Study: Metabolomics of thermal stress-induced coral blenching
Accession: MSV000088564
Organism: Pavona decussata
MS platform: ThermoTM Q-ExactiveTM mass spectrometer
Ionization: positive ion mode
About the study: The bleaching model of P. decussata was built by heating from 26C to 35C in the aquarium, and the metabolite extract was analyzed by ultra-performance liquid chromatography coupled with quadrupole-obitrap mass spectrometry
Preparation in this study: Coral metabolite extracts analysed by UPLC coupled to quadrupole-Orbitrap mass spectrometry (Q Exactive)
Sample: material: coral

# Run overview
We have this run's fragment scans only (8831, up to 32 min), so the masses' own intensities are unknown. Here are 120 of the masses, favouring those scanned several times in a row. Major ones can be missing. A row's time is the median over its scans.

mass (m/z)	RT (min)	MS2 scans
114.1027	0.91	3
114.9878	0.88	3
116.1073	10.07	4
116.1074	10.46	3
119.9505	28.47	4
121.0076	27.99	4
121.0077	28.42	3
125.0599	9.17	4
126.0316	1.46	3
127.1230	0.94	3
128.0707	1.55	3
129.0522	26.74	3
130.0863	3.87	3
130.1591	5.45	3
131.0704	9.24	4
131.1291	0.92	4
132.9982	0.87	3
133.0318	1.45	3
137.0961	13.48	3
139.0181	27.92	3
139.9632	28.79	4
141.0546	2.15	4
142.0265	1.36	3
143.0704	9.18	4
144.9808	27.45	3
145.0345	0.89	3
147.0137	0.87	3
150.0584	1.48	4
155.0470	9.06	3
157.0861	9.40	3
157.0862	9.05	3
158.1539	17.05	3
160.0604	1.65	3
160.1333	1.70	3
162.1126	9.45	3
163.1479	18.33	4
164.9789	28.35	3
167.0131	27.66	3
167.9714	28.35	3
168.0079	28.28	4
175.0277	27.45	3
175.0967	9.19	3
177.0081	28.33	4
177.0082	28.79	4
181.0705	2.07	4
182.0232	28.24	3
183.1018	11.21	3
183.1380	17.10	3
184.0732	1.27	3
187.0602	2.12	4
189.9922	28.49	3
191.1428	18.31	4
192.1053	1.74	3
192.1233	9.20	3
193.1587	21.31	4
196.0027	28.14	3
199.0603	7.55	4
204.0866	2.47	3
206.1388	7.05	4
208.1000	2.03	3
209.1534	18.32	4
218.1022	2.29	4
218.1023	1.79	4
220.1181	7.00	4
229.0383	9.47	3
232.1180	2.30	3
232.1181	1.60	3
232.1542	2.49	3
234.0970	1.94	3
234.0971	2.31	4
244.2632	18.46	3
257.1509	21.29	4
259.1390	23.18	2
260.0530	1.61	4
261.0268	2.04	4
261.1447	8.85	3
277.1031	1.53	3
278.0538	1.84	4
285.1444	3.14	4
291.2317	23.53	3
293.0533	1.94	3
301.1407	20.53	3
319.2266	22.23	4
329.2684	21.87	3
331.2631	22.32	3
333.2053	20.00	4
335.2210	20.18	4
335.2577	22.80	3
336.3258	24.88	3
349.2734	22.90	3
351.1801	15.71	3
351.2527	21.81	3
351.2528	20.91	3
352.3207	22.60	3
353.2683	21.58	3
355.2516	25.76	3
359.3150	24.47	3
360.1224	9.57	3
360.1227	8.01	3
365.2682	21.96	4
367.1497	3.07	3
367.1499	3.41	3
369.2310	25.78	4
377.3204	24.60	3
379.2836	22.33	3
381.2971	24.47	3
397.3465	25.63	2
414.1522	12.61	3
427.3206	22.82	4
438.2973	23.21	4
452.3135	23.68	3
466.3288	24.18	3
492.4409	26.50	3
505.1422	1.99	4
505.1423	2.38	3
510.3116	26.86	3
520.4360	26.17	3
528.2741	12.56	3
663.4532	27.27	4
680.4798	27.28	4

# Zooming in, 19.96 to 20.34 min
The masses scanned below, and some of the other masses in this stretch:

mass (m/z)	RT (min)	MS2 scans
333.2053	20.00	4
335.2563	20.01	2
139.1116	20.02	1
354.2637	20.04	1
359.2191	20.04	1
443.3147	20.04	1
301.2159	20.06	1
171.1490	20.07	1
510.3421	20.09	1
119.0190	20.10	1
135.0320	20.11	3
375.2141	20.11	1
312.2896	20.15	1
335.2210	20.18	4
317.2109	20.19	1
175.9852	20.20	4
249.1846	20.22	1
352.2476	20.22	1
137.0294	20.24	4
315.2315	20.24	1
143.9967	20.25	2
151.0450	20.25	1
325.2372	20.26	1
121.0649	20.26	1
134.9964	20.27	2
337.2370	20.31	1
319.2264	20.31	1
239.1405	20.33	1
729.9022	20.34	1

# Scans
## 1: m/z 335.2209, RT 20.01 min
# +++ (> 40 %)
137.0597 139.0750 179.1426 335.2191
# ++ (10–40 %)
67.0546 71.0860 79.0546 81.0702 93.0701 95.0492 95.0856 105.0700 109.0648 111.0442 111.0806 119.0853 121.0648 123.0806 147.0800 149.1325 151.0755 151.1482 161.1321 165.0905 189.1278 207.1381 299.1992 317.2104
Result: Losses from the precursor: H2O to 317.2104. By mass alone: 151.1482 C11H19+, 149.1325 C11H17+, 123.0806 C8H11O+, 121.0648 C8H9O+, 119.0853 C9H11+, 111.0806 C7H11O+, 111.0442 C6H7O2+, 109.0648 C7H9O+, 105.0700 C8H9+, 95.0856 C7H11+, 95.0492 C6H7O+, 93.0701 C7H9+, 81.0702 C6H9+, 79.0546 C6H7+, 71.0860 C5H11+, 67.0546 C5H7+.

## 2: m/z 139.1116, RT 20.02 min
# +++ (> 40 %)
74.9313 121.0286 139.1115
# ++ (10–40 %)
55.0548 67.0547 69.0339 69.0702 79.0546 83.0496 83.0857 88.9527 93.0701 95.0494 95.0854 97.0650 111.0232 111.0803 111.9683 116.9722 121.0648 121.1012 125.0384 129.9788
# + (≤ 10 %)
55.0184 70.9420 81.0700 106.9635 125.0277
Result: The ion is C9H15O+.

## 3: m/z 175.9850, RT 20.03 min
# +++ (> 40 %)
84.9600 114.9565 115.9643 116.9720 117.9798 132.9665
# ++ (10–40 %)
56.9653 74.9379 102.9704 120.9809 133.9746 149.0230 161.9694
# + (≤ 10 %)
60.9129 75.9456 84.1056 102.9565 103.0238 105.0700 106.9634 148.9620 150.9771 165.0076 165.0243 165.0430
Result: Reads as inorganic or metal-containing ion. (p = 0.80)

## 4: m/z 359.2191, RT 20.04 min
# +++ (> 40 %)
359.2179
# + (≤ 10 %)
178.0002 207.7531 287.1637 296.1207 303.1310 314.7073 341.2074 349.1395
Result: C20H32NaO4+; most likely C20H32O4 as [M+Na]+. No structure assigned.

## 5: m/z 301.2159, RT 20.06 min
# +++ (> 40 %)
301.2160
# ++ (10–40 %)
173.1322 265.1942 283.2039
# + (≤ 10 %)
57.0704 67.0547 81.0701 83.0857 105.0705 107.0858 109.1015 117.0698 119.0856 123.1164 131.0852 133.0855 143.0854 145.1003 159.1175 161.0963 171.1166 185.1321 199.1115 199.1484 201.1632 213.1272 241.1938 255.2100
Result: The ion is C20H29O2+. (p = 1.00).
Fragment ions: 301.2160 precursor | 213.1272 C15H17O+ loss of C5H12O | 201.1632 C15H21+ | 199.1484 C15H19+ | 199.1115 C14H15O+ | 185.1321 C14H17+ | 173.1322 C13H17+ | 171.1166 C13H15+ | 161.0963 C11H13O+ | 159.1175 C12H15+ | 143.0854 C11H11+ | 131.0852 C10H11+ | 123.1164 C9H15+ | 119.0856 C9H11+ | 117.0698 C9H9+ | 109.1015 C8H13+ | 107.0858 C8H11+ | 105.0705 C8H9+ | 83.0857 C6H11+ | 81.0701 C6H9+ | 67.0547 C5H7+ | 57.0704 C4H9+

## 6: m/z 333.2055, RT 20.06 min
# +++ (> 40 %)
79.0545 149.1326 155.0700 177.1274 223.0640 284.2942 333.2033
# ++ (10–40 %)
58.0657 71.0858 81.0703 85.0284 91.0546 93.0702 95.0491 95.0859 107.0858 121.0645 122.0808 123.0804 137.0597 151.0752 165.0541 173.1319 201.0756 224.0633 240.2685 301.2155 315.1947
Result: The ion is C20H29O4+. A better scan would help confirm this. (p = 0.97).
Fragment ions: 333.2033 precursor | 315.1947 C20H27O3+ loss of H2O | 177.1274 C12H17O+ | 173.1319 C13H17+ | 165.0541 C9H9O3+ | 155.0700 C8H11O3+ | 151.0752 C9H11O2+ | 149.1326 C11H17+ | 137.0597 C8H9O2+ | 123.0804 C8H11O+ | 121.0645 C8H9O+ | 107.0858 C8H11+ | 95.0859 C7H11+ | 95.0491 C6H7O+ | 93.0702 C7H9+ | 91.0546 C7H7+ | 85.0284 C4H5O2+ | 81.0703 C6H9+ | 79.0545 C6H7+ | 71.0858 C5H11+

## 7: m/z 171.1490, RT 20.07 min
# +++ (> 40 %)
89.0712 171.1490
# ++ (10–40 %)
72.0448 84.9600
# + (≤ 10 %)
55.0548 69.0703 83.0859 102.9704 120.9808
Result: [M+H]+ of C9H18N2O; best candidate, uncertain: 3-Cyclohexyl-1,1-dimethylurea, CN(C)C(=O)NC1CCCCC1. (p = 0.62).
Structure candidates for C9H18N2O [M+H]+, most likely first: 3-Cyclohexyl-1,1-dimethylurea, CN(C)C(=O)NC1CCCCC1, p=0.62 | other, p=0.38
Fragment ions: 171.1490 precursor | 89.0712 C3H9N2O+ loss of C6H10 | 83.0859 C6H11+ loss of C3H8N2O | 72.0448 C3H6NO+ loss of C6H13N | 69.0703 C5H9+ | 55.0548 C4H7+

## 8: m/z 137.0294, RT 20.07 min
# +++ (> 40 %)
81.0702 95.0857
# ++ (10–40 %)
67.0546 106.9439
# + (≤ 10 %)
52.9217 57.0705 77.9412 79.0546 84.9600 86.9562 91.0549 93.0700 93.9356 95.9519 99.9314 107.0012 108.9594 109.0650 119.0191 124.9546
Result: By mass alone: 91.0549 C7H7+.

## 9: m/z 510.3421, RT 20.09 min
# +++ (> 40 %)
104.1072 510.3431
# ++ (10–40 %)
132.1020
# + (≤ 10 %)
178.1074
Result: Likely LDGCC 18:4, CCC=CCC=CCC=CCC=CCCCCC(=O)OCC(O)COC(OCC[N+](C)(C)C)C(=O)[O-] or a close isomer (C28H47NO7, [M+H]+). (p = 0.78).
Fragment ions: 510.3431 precursor | 178.1074 C7H16NO4+ | 132.1020 C6H14NO2+ | 104.1072 C5H14NO+

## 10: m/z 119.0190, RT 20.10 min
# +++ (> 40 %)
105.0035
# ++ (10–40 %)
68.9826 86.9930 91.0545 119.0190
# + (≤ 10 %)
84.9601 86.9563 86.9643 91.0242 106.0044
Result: Likely magnesium adduct ion: MgC2H7O4+. (p = 0.97)

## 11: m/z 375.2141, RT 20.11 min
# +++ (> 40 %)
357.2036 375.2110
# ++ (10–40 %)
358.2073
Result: Tentatively Prostaglandin E2, CCCCCC(O)C=CC1C(O)CC(=O)C1CC=CCCCC(=O)O or a related isomer (C20H32O5, [M+Na]+). (p = 0.60).
Structure candidates for C20H32O5 [M+Na]+, most likely first: Prostaglandin E2, CCCCCC(O)C=CC1C(O)CC(=O)C1CC=CCCCC(=O)O, p=0.43 | PGI2, CCCCCC(O)C=CC1C(O)CC2OC(=CCCCC(=O)O)CC21, p=0.28 | Prostaglandin H2, CCCCCC(O)C=CC1C2CC(OO2)C1CC=CCCCC(=O)O, p=0.10 | other, p=0.19
Fragment ions: 375.2110 precursor | 357.2036 C20H30NaO4+ loss of H2O

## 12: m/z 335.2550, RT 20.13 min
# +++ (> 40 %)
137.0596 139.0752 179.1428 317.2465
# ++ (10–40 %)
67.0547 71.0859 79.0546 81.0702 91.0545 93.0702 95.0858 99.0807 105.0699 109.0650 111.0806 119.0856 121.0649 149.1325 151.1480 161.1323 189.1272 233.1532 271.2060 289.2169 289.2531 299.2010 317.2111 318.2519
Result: By mass alone: 151.1480 C11H19+, 121.0649 C8H9O+, 119.0856 C9H11+, 111.0806 C7H11O+, 109.0650 C7H9O+, 105.0699 C8H9+, 99.0807 C6H11O+, 95.0858 C7H11+, 93.0702 C7H9+, 91.0545 C7H7+, 81.0702 C6H9+, 79.0546 C6H7+, 71.0859 C5H11+, 67.0547 C5H7+. Formula candidates: C19H36NaO3+ 0.17.

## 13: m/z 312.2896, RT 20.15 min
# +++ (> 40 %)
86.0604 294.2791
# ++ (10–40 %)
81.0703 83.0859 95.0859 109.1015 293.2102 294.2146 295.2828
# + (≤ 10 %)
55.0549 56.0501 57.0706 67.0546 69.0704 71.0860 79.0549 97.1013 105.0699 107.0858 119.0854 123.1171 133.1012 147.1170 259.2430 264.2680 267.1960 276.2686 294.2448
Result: Tentatively the lipid SPB 19:2;O2 (C19H37NO2, [M+H]+). (p = 0.86).
Fragment ions: 294.2791 C19H36NO+ loss of H2O | 276.2686 C19H34N+ loss of 2 H2O | 264.2680 C18H34N+ loss of CH4O2 | 259.2430 C19H31+ loss of 2 H2O + NH3 | 147.1170 C11H15+ | 133.1012 C10H13+ | 123.1171 C9H15+ | 119.0854 C9H11+ | 109.1015 C8H13+ | 107.0858 C8H11+ | 105.0699 C8H9+ | 97.1013 C7H13+ | 95.0859 C7H11+ | 86.0604 C4H8NO+ | 83.0859 C6H11+ | 81.0703 C6H9+ | 79.0549 C6H7+ | 71.0860 C5H11+ | 69.0704 C5H9+ | 67.0546 C5H7+ | 57.0706 C4H9+ | 56.0501 C3H6N+ | 55.0549 C4H7+

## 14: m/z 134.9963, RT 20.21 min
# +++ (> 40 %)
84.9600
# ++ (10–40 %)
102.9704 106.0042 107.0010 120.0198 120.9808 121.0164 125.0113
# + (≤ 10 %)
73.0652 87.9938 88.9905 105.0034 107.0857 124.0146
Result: Reads as metal adduct ion. (p = 0.83)

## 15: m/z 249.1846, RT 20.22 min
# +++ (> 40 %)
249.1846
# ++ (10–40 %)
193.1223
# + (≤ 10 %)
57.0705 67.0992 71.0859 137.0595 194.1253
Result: Likely 3',5'-Bis(tert-butyl)-4'-hydroxyacetophenone, CC(=O)c1cc(C(C)(C)C)c(O)c(C(C)(C)C)c1 (C16H24O2, [M+H]+). (p = 0.84).
Structure candidates for C16H24O2 [M+H]+, most likely first: 3',5'-Bis(tert-butyl)-4'-hydroxyacetophenone, CC(=O)c1cc(C(C)(C)C)c(O)c(C(C)(C)C)c1, p=0.84 | 1-(3,5-dibutyl-4-hydroxyphenyl)ethanone, CCCCc1cc(C(C)=O)cc(CCCC)c1O, p=0.04 | other, p=0.12
Fragment ions: 249.1846 precursor | 193.1223 C12H17O2+ (piece *c1cc(C(C)=O)cc(C(C)(C)C)c1O) | 137.0595 C8H9O2+ | 71.0859 C5H11+ | 57.0705 C4H9+ (piece *C(C)(C)C)

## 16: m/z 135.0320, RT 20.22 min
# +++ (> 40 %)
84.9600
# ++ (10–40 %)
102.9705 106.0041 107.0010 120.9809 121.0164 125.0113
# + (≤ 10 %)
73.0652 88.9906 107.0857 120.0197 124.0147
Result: Likely magnesium adduct ion: MgC3H11O2S+. (p = 0.85)

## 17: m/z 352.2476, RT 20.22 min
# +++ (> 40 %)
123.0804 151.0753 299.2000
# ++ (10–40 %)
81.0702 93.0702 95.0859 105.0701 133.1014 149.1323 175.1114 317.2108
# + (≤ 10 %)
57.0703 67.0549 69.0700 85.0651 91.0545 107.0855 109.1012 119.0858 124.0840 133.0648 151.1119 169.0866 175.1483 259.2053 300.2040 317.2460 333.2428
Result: C20H34NO4+; most likely C20H30O4 as [M+NH4]+. No structure assigned. (p = 0.87).
Fragment ions: 317.2108 C20H29O3+ loss of H2O + NH3 | 299.2000 C20H27O2+ loss of 2 H2O + NH3 | 259.2053 C18H27O+ loss of C2H7NO3 | 175.1483 C13H19+ | 175.1114 C12H15O+ | 169.0866 C9H13O3+ | 151.1119 C10H15O+ | 151.0753 C9H11O2+ | 149.1323 C11H17+ | 133.1014 C10H13+ | 133.0648 C9H9O+ | 123.0804 C8H11O+ | 119.0858 C9H11+ | 109.1012 C8H13+ | 107.0855 C8H11+ | 105.0701 C8H9+ | 95.0859 C7H11+ | 93.0702 C7H9+ | 91.0545 C7H7+ | 85.0651 C5H9O+ | 81.0702 C6H9+ | 69.0700 C5H9+ | 67.0549 C5H7+ | 57.0703 C4H9+

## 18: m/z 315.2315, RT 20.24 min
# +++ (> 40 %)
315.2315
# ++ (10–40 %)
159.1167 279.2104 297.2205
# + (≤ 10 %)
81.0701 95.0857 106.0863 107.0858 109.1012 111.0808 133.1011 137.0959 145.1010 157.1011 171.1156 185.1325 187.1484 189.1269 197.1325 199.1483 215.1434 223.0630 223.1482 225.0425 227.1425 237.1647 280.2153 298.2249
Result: C21H31O2+; most likely C21H30O2 as [M+H]+. No structure assigned. (p = 0.78). Likely class: Steroids and steroid derivatives.
Structure candidates for C21H30O2 [M+H]+, most likely first: 7-Dehydropregnenolone, CC(=O)C1CCC2C3=CC=C4CC(O)CCC4(C)C3CCC12C, p=0.28 | other, p=0.72
Fragment ions: 315.2315 precursor | 279.2104 C21H27+ loss of 2 H2O | 237.1647 C18H21+ | 227.1425 C16H19O+ loss of C5H12O | 215.1434 C15H19O+ | 199.1483 C15H19+ | 197.1325 C15H17+ | 189.1269 C13H17O+ | 187.1484 C14H19+ | 185.1325 C14H17+ | 159.1167 C12H15+ | 157.1011 C12H13+ | 145.1010 C11H13+ | 137.0959 C9H13O+ | 133.1011 C10H13+ | 111.0808 C7H11O+ | 109.1012 C8H13+ | 107.0858 C8H11+ | 95.0857 C7H11+ | 81.0701 C6H9+

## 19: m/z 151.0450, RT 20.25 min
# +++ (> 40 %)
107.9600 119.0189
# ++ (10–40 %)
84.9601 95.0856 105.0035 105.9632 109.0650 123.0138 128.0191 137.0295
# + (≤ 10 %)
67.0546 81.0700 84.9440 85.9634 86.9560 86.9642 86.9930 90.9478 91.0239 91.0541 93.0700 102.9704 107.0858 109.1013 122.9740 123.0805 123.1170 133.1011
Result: Losses from the precursor: C2H4 to 123.0138, CH4O to 119.0189, C2H6O to 105.0035.

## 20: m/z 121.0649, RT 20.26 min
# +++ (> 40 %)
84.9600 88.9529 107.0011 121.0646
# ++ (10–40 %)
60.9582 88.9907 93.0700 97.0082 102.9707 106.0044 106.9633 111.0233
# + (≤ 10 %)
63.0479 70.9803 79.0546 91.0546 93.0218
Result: Tentative composition C8H9O+. This spectrum alone may not be enough to confirm it. Much of the strong signal is not assigned to this ion.

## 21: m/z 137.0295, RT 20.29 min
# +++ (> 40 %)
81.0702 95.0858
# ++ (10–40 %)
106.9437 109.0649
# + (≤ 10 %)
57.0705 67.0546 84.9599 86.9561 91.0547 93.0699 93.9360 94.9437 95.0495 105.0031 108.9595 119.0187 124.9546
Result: By mass alone: 91.0547 C7H7+.

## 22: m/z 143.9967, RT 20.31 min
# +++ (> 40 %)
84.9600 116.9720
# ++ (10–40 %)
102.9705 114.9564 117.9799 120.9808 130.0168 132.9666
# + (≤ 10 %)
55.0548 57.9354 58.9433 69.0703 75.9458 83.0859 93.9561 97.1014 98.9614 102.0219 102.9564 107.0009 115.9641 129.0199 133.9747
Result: Reads as inorganic or metal-containing ion. (p = 0.80)

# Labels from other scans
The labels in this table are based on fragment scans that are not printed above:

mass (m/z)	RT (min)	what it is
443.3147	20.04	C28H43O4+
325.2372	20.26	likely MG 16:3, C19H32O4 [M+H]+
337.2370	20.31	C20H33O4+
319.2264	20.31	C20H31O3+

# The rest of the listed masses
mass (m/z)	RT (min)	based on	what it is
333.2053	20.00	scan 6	probably C20H29O4+
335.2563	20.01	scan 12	not assigned
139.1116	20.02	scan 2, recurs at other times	probably C9H15O+ (perhaps background, or a peak's tail)
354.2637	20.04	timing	probably [M+NH4]+ of the molecule that gives 359.2191 (C20H32O4)
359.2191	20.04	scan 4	probably C20H32O4 [M+Na]+
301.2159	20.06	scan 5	C20H29O2+
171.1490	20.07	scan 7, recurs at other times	tentatively 3-Cyclohexyl-1,1-dimethylurea, C9H18N2O [M+H]+ (perhaps background, or a peak's tail)
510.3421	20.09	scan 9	likely LDGCC 18:4 or an isomer, C28H47NO7 [M+H]+
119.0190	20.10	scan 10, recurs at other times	probably a magnesium adduct ion (perhaps background, or a peak's tail)
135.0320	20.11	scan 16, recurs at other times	probably a magnesium adduct ion (perhaps background, or a peak's tail)
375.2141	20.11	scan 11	tentatively Prostaglandin E2 or an isomer, C20H32O5 [M+Na]+
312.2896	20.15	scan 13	tentatively SPB 19:2;O2, C19H37NO2 [M+H]+
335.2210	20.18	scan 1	not assigned
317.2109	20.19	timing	probably [M+H-H2O]+ of the molecule that gives 352.2476 (C20H30O4)
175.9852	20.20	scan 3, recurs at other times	probably an inorganic or metal-containing ion (perhaps background, or a peak's tail)
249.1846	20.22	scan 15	likely 3',5'-Bis(tert-butyl)-4'-hydroxyacetophenone, C16H24O2 [M+H]+, usually a lab contaminant
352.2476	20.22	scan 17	probably C20H30O4 [M+NH4]+
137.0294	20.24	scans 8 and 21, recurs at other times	not assigned (perhaps background, or a peak's tail)
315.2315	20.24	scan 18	probably C21H30O2 [M+H]+
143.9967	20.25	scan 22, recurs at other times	probably an inorganic or metal-containing ion (perhaps background, or a peak's tail)
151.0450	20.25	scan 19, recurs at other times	not assigned (perhaps background, or a peak's tail)
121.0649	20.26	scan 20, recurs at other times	tentatively C8H9O+ (the spectrum may be mixed) (perhaps background, or a peak's tail)
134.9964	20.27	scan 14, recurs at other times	probably a metal adduct ion (perhaps background, or a peak's tail)
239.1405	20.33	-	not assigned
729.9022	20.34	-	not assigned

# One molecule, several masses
- At 20.04 min, 2 masses probably come from one molecule, C20H32O4: 359.2191 [M+Na]+ and 354.2637 [M+NH4]+.
- At 20.22 min, 2 masses probably come from one molecule, C20H30O4: 352.2476 [M+NH4]+ and 317.2109 [M+H-H2O]+.